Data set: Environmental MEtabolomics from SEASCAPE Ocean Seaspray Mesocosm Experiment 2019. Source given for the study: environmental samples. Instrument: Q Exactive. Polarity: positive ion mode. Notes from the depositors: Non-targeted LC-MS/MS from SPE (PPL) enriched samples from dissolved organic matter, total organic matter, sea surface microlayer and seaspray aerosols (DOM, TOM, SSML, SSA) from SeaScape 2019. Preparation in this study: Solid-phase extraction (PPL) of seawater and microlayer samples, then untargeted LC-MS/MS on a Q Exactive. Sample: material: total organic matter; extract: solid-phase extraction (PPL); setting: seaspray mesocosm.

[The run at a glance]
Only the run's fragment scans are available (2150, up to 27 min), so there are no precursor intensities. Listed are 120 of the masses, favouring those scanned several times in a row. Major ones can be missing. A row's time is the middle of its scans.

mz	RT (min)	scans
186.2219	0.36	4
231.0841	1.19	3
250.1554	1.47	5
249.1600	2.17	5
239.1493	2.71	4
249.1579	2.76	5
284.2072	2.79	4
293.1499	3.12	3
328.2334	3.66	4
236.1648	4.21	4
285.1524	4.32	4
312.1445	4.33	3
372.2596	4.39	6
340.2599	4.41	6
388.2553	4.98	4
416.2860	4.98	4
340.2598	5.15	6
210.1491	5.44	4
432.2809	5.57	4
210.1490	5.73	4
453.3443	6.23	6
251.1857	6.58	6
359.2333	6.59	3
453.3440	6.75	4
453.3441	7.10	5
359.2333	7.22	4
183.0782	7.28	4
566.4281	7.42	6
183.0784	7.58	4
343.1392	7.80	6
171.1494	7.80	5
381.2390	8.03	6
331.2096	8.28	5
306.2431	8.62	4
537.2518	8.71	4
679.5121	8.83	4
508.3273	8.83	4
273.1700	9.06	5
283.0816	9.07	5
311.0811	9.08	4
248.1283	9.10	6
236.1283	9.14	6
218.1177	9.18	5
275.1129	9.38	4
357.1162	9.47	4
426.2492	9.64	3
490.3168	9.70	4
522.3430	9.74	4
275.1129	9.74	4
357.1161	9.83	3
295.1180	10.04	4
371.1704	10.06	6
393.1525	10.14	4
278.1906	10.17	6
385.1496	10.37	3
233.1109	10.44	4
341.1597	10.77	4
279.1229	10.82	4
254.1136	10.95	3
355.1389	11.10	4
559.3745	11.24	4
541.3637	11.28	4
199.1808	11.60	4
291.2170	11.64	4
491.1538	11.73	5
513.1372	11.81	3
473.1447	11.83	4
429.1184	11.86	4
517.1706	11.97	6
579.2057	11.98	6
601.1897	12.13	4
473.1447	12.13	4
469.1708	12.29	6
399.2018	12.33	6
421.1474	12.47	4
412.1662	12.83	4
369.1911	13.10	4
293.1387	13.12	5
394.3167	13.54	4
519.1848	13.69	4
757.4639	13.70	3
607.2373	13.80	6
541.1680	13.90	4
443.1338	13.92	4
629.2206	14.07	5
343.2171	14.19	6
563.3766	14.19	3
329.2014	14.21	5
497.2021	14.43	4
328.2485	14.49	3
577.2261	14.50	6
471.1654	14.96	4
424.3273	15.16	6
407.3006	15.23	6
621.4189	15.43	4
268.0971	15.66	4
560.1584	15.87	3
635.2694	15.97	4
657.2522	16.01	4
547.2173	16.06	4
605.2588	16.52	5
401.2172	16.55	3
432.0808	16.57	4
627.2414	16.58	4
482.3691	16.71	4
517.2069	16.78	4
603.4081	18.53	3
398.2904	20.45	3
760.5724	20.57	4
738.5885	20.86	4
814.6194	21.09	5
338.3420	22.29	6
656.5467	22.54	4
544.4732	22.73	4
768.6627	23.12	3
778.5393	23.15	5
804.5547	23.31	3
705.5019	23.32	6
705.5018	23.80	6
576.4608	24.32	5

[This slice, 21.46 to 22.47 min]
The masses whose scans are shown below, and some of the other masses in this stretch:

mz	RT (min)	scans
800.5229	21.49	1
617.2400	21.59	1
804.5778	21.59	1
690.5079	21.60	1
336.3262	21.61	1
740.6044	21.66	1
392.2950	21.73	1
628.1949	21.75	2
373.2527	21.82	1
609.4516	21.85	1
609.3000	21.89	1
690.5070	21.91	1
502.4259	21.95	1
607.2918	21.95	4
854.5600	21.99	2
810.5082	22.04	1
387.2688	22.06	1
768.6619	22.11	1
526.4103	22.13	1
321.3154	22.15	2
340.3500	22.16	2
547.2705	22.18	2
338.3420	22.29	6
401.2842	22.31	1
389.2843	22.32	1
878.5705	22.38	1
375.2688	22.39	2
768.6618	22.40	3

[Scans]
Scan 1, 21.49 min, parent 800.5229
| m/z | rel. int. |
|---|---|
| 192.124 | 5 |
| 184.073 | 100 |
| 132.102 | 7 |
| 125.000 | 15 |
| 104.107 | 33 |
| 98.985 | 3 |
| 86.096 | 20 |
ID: [M+H]+ of PC 38:9, C46H74NO8P (rule-based lipid annotation).
Fragment ions: 86.096 C5H12N+; 104.107 C5H14NO+; 125.000 C2H6O4P+; 132.102 C6H14NO2+; 184.073 C5H15NO4P+

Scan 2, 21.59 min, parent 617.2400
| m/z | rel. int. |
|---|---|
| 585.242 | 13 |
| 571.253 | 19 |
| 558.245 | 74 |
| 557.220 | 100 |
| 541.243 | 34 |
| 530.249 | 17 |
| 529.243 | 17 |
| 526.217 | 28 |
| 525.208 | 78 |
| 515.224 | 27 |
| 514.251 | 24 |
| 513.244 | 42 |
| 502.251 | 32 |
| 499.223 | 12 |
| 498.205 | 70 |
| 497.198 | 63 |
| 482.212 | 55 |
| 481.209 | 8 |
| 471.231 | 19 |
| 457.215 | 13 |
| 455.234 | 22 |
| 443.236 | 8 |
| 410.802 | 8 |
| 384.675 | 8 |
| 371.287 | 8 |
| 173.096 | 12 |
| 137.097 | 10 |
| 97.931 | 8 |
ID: Mass differences fit C2H4O2 to 557.220. Candidate ion formulas, none certain: C31H36F3N4O4S+ 0.25.

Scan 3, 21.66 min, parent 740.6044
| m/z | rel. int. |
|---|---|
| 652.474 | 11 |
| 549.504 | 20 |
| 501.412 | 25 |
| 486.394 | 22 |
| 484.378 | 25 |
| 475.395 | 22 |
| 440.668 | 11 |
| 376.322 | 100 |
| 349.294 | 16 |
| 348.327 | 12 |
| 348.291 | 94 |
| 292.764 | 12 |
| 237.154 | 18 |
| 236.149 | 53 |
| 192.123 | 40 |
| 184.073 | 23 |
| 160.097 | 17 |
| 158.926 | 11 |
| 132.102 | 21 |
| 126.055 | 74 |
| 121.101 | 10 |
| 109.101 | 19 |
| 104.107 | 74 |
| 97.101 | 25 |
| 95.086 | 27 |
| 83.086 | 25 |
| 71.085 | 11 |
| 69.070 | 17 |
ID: Tentative composition C43H82NO8+. Estimated probability 0.57.
Fragment ions: 69.070 C5H9+; 71.085 C5H11+; 83.086 C6H11+; 95.086 C7H11+; 97.101 C7H13+; 109.101 C8H13+; 121.101 C9H13+; 160.097 C7H14NO3+; 192.123 C8H18NO4+; 236.149 C10H22NO5+; 348.291 C22H38NO2+; 348.327 C23H42NO+; 376.322 C24H42NO2+

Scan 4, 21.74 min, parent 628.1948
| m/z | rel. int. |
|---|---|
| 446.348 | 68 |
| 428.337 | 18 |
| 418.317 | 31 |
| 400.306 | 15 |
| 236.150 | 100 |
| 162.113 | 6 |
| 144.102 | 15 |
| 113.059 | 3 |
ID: Low-mass fragments fit 162.113 C7H16NO3+, 144.102 C7H14NO2+.

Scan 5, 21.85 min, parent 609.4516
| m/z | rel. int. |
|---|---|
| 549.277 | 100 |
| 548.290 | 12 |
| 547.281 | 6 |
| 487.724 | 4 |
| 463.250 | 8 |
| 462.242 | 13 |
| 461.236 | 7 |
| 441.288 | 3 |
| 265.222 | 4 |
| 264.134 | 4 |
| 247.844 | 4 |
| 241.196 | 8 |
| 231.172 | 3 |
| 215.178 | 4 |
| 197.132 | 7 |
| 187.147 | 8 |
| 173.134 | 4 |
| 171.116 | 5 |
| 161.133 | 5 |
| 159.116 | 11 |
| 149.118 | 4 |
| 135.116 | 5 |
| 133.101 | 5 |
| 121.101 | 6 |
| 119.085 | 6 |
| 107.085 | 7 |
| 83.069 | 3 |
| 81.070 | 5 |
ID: Low-mass fragments fit 161.133 C12H17+, 135.116 C10H15+, 133.101 C10H13+, 121.101 C9H13+, 107.085 C8H11+.

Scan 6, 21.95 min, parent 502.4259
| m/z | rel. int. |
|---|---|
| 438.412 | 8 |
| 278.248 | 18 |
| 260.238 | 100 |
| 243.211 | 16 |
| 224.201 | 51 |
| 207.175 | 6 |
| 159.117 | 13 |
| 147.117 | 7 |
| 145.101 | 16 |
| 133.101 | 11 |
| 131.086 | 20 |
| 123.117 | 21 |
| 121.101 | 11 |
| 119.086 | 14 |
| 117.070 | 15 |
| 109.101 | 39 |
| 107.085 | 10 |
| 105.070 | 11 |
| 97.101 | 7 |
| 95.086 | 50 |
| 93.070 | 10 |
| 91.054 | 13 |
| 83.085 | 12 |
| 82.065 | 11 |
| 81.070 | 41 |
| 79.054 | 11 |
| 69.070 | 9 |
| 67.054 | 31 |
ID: Tentative composition C32H56NO3+. Estimated probability 0.81.
Fragment ions: 67.054 C5H7+; 69.070 C5H9+; 79.054 C6H7+; 81.070 C6H9+; 82.065 C5H8N+; 83.085 C6H11+; 91.054 C7H7+; 93.070 C7H9+; 95.086 C7H11+; 97.101 C7H13+; 105.070 C8H9+; 107.085 C8H11+; 109.101 C8H13+; 117.070 C9H9+; 119.086 C9H11+; 121.101 C9H13+; 123.117 C9H15+; 131.086 C10H11+; 133.101 C10H13+; 145.101 C11H13+; 147.117 C11H15+; 159.117 C12H15+; 207.175 C14H23O+; 224.201 C14H26NO+; 243.211 C18H27+; 260.238 C18H30N+; 278.248 C18H32NO+

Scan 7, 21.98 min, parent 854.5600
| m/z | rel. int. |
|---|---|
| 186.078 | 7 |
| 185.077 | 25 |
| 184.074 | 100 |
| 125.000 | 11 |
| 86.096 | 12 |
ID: Tentative composition C50H79NO8P+. What was isolated is the M+2 isotope of that ion. Estimated probability 0.51.

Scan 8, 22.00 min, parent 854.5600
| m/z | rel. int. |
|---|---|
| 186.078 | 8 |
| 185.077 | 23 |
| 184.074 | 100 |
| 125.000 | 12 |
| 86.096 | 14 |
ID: Tentative composition C50H79NO8P+. What was isolated is the M+2 isotope of that ion. Estimated probability 0.51.

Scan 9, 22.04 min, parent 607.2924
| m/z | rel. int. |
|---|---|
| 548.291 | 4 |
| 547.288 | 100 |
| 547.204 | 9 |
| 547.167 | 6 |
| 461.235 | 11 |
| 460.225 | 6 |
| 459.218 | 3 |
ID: Tentative composition C36H39N4O5+. This scan alone may not settle the call.

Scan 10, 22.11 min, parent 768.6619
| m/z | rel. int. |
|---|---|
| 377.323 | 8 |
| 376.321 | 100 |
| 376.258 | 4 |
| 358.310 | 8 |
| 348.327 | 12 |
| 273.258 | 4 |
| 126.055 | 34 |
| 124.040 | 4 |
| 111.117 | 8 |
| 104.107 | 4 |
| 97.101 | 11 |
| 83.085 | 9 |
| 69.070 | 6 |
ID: Tentative composition C48H86N3O4+. Estimated probability 0.57.
Fragment ions: 69.070 C5H9+; 83.085 C6H11+; 97.101 C7H13+; 111.117 C8H15+; 124.040 C6H6NO2+; 126.055 C6H8NO2+; 348.327 C23H42NO+; 358.310 C24H40NO+; 376.321 C24H42NO2+

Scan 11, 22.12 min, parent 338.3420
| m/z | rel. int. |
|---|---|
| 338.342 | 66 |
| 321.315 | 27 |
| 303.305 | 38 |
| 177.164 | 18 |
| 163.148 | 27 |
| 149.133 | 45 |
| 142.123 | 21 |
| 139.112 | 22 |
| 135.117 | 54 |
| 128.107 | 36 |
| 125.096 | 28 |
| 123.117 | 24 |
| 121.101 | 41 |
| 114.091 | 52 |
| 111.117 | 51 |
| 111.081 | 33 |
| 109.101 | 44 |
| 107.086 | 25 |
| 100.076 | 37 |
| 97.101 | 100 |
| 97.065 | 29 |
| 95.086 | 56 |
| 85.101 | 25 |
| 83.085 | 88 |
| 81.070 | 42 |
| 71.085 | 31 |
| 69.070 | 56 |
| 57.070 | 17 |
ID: Likely formula C22H43NO ([M+H]+, ion C22H44NO+). Estimated probability 0.96. Likely class: Fatty Acyls.
Fragment ions: 57.070 C4H9+; 69.070 C5H9+; 71.085 C5H11+; 81.070 C6H9+; 83.085 C6H11+; 85.101 C6H13+; 95.086 C7H11+; 97.065 C6H9O+; 97.101 C7H13+; 100.076 C5H10NO+; 107.086 C8H11+; 109.101 C8H13+; 111.081 C7H11O+; 111.117 C8H15+; 114.091 C6H12NO+; 121.101 C9H13+; 123.117 C9H15+; 125.096 C8H13O+; 128.107 C7H14NO+; 135.117 C10H15+; 139.112 C9H15O+ (loss of C13H29N); 142.123 C8H16NO+ (loss of C14H28); 149.133 C11H17+; 163.148 C12H19+; 177.164 C13H21+; 303.305 C22H39+ (loss of H2O + NH3); 321.315 C22H41O+ (loss of NH3); 338.342 precursor

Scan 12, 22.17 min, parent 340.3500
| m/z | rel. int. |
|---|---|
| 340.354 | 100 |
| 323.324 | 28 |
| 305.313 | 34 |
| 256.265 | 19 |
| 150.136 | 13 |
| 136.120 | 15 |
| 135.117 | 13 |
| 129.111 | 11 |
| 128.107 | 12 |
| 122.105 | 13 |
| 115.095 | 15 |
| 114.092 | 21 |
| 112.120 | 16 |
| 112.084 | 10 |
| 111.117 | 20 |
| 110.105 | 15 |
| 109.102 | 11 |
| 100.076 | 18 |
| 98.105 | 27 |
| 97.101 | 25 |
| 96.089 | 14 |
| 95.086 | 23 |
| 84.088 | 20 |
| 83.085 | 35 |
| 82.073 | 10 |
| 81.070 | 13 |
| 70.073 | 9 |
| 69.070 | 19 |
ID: Mass differences fit NH3 to 323.324, H2O + NH3 to 305.313. Low-mass fragments fit 135.117 C10H15+, 128.107 C7H14NO+, 114.092 C6H12NO+, 111.117 C8H15+, 109.102 C8H13+, 100.076 C5H10NO+, 97.101 C7H13+, 95.086 C7H11+, 83.085 C6H11+, 81.070 C6H9+, 69.070 C5H9+.

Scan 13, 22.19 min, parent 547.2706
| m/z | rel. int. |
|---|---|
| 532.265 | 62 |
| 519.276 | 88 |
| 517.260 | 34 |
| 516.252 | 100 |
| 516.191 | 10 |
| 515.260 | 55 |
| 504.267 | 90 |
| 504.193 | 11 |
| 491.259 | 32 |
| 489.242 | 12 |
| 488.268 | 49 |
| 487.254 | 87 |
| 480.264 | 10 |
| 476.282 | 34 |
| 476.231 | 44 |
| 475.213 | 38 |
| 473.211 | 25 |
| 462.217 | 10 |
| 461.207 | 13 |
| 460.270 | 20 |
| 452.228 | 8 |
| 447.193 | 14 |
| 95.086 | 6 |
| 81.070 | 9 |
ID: Mass differences fit CO to 519.276, CH2O to 517.260. Low-mass fragments fit 95.086 C7H11+, 81.070 C6H9+.

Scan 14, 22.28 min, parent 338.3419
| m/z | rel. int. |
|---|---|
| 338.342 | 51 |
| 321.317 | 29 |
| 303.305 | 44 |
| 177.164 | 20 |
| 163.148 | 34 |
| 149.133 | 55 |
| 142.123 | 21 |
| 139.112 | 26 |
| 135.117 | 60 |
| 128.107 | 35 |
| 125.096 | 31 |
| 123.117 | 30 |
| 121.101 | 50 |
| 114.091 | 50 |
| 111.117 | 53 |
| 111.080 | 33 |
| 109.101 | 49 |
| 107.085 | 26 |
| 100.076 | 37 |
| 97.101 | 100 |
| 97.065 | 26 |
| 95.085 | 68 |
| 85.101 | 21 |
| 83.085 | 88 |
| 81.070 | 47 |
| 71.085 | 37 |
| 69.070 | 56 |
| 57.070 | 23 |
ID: Likely formula C22H43NO ([M+H]+, ion C22H44NO+). Estimated probability 0.97. Likely class: Fatty Acyls.
Fragment ions: 57.070 C4H9+; 69.070 C5H9+; 71.085 C5H11+; 81.070 C6H9+; 83.085 C6H11+; 85.101 C6H13+; 95.085 C7H11+; 97.065 C6H9O+; 97.101 C7H13+; 100.076 C5H10NO+; 107.085 C8H11+; 109.101 C8H13+; 111.080 C7H11O+; 111.117 C8H15+; 114.091 C6H12NO+; 121.101 C9H13+; 123.117 C9H15+; 125.096 C8H13O+; 128.107 C7H14NO+; 135.117 C10H15+; 139.112 C9H15O+ (loss of C13H29N); 142.123 C8H16NO+ (loss of C14H28); 149.133 C11H17+; 163.148 C12H19+; 177.164 C13H21+; 303.305 C22H39+ (loss of H2O + NH3); 338.342 precursor

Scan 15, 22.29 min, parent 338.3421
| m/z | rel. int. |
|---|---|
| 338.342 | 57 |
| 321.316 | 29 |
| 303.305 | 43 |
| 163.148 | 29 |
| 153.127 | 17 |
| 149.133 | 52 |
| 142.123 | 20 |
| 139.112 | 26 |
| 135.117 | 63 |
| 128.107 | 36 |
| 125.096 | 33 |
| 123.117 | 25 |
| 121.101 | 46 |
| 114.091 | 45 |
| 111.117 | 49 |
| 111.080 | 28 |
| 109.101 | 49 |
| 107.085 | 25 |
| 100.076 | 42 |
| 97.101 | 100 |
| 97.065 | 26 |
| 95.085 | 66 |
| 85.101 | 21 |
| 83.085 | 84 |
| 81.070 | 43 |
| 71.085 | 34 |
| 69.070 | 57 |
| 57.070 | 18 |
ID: Likely formula C22H43NO ([M+H]+, ion C22H44NO+). Estimated probability 0.96. Likely class: Fatty Acyls.
Fragment ions: 57.070 C4H9+; 69.070 C5H9+; 71.085 C5H11+; 81.070 C6H9+; 83.085 C6H11+; 85.101 C6H13+; 95.085 C7H11+; 97.065 C6H9O+; 97.101 C7H13+; 100.076 C5H10NO+; 107.085 C8H11+; 109.101 C8H13+; 111.080 C7H11O+; 111.117 C8H15+; 114.091 C6H12NO+; 121.101 C9H13+; 123.117 C9H15+; 125.096 C8H13O+; 128.107 C7H14NO+; 135.117 C10H15+; 139.112 C9H15O+ (loss of C13H29N); 142.123 C8H16NO+ (loss of C14H28); 149.133 C11H17+; 153.127 C10H17O+ (loss of C12H27N); 163.148 C12H19+; 303.305 C22H39+ (loss of H2O + NH3); 321.316 C22H41O+ (loss of NH3); 338.342 precursor

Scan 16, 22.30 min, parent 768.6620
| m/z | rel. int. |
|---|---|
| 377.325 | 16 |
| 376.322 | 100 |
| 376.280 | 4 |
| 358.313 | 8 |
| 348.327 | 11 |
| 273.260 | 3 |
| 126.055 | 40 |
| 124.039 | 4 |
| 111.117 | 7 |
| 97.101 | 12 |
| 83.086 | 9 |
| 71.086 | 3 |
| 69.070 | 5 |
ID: Tentative composition C48H86N3O4+. Estimated probability 0.57.
Fragment ions: 69.070 C5H9+; 83.086 C6H11+; 97.101 C7H13+; 111.117 C8H15+; 124.039 C6H6NO2+; 126.055 C6H8NO2+; 348.327 C23H42NO+; 376.322 C24H42NO2+

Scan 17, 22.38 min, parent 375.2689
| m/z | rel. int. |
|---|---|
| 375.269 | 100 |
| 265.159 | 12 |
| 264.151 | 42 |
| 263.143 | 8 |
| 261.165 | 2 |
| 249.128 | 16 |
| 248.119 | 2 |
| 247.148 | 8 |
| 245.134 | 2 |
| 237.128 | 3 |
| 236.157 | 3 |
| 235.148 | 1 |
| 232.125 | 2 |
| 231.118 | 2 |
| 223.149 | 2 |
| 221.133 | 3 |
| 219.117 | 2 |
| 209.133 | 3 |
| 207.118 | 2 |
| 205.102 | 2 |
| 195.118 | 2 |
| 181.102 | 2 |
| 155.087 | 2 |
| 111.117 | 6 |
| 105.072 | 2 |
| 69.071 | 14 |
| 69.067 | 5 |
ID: Tentative composition C27H35O+. Estimated probability 0.79.
Fragment ions: 111.117 C8H15+; 181.102 C14H13+ (loss of C13H22O); 205.102 C16H13+ (loss of C11H22O); 209.133 C16H17+ (loss of C11H18O); 221.133 C17H17+ (loss of C10H18O); 231.118 C18H15+ (loss of C9H20O); 237.128 C17H17O+ (loss of C10H18); 247.148 C19H19+ (loss of C8H16O); 249.128 C18H17O+ (loss of C9H18); 263.143 C19H19O+ (loss of C8H16); 264.151 C19H20O+•; 265.159 C19H21O+ (loss of C8H14); 375.269 precursor

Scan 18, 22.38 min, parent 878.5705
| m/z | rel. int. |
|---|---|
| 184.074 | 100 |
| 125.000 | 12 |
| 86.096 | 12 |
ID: Probably PC 44:12, C52H80NO8P, as [M+H]+. Estimated probability 0.87.
Fragment ions: 86.096 C5H12N+; 125.000 C2H6O4P+; 184.074 C5H15NO4P+

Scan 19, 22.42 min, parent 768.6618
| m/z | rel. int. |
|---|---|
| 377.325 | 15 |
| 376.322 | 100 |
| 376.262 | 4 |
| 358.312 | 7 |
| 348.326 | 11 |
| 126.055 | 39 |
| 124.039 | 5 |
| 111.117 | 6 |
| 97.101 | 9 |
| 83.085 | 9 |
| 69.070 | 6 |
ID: Tentative composition C48H86N3O4+. Estimated probability 0.57.
Fragment ions: 69.070 C5H9+; 83.085 C6H11+; 97.101 C7H13+; 111.117 C8H15+; 124.039 C6H6NO2+; 126.055 C6H8NO2+; 348.326 C23H42NO+; 358.312 C24H40NO+; 376.322 C24H42NO2+

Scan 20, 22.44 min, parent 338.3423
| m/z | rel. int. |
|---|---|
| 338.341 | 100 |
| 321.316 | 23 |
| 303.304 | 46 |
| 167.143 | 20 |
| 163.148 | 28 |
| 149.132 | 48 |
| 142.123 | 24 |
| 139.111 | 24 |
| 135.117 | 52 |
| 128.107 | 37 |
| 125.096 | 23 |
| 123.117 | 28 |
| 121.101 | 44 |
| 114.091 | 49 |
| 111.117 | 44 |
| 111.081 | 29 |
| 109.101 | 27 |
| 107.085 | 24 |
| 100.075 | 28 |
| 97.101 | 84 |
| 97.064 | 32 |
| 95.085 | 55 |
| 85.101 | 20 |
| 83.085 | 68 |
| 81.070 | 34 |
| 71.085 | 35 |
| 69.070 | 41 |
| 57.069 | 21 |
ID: Likely formula C22H43NO ([M+H]+, ion C22H44NO+). Estimated probability 0.96. Likely class: Fatty Acyls.
Fragment ions: 57.069 C4H9+; 69.070 C5H9+; 71.085 C5H11+; 81.070 C6H9+; 83.085 C6H11+; 85.101 C6H13+; 95.085 C7H11+; 97.064 C6H9O+; 97.101 C7H13+; 100.075 C5H10NO+; 107.085 C8H11+; 109.101 C8H13+; 111.081 C7H11O+; 111.117 C8H15+; 114.091 C6H12NO+; 121.101 C9H13+; 123.117 C9H15+; 125.096 C8H13O+; 128.107 C7H14NO+; 135.117 C10H15+; 139.111 C9H15O+ (loss of C13H29N); 142.123 C8H16NO+ (loss of C14H28); 149.132 C11H17+; 163.148 C12H19+; 167.143 C11H19O+ (loss of C11H25N); 303.304 C22H39+ (loss of H2O + NH3); 321.316 C22H41O+ (loss of NH3); 338.341 precursor

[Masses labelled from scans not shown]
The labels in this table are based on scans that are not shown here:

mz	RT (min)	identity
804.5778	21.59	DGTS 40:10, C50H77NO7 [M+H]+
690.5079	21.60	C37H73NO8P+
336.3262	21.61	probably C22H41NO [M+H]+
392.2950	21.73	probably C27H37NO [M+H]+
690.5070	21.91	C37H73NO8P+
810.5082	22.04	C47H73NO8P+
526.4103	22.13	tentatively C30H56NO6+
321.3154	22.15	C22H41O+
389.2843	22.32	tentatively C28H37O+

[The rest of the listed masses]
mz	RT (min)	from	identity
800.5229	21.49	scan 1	PC 38:9, C46H74NO8P [M+H]+
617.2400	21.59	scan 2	unknown
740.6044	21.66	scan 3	tentatively C43H82NO8+
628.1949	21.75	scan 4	unknown
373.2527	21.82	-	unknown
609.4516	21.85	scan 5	unknown
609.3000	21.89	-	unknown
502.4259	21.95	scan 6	tentatively C32H56NO3+
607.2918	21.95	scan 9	tentatively C36H39N4O5+
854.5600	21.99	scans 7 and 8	perhaps an isotope peak of C50H79NO8P+
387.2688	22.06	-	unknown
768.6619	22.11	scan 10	tentatively C48H86N3O4+
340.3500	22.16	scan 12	unknown
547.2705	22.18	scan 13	unknown
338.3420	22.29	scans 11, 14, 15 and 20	probably C22H43NO [M+H]+
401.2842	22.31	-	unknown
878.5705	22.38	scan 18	likely PC 44:12, C52H80NO8P [M+H]+
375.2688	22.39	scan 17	tentatively C27H35O+
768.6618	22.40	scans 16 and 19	tentatively C48H86N3O4+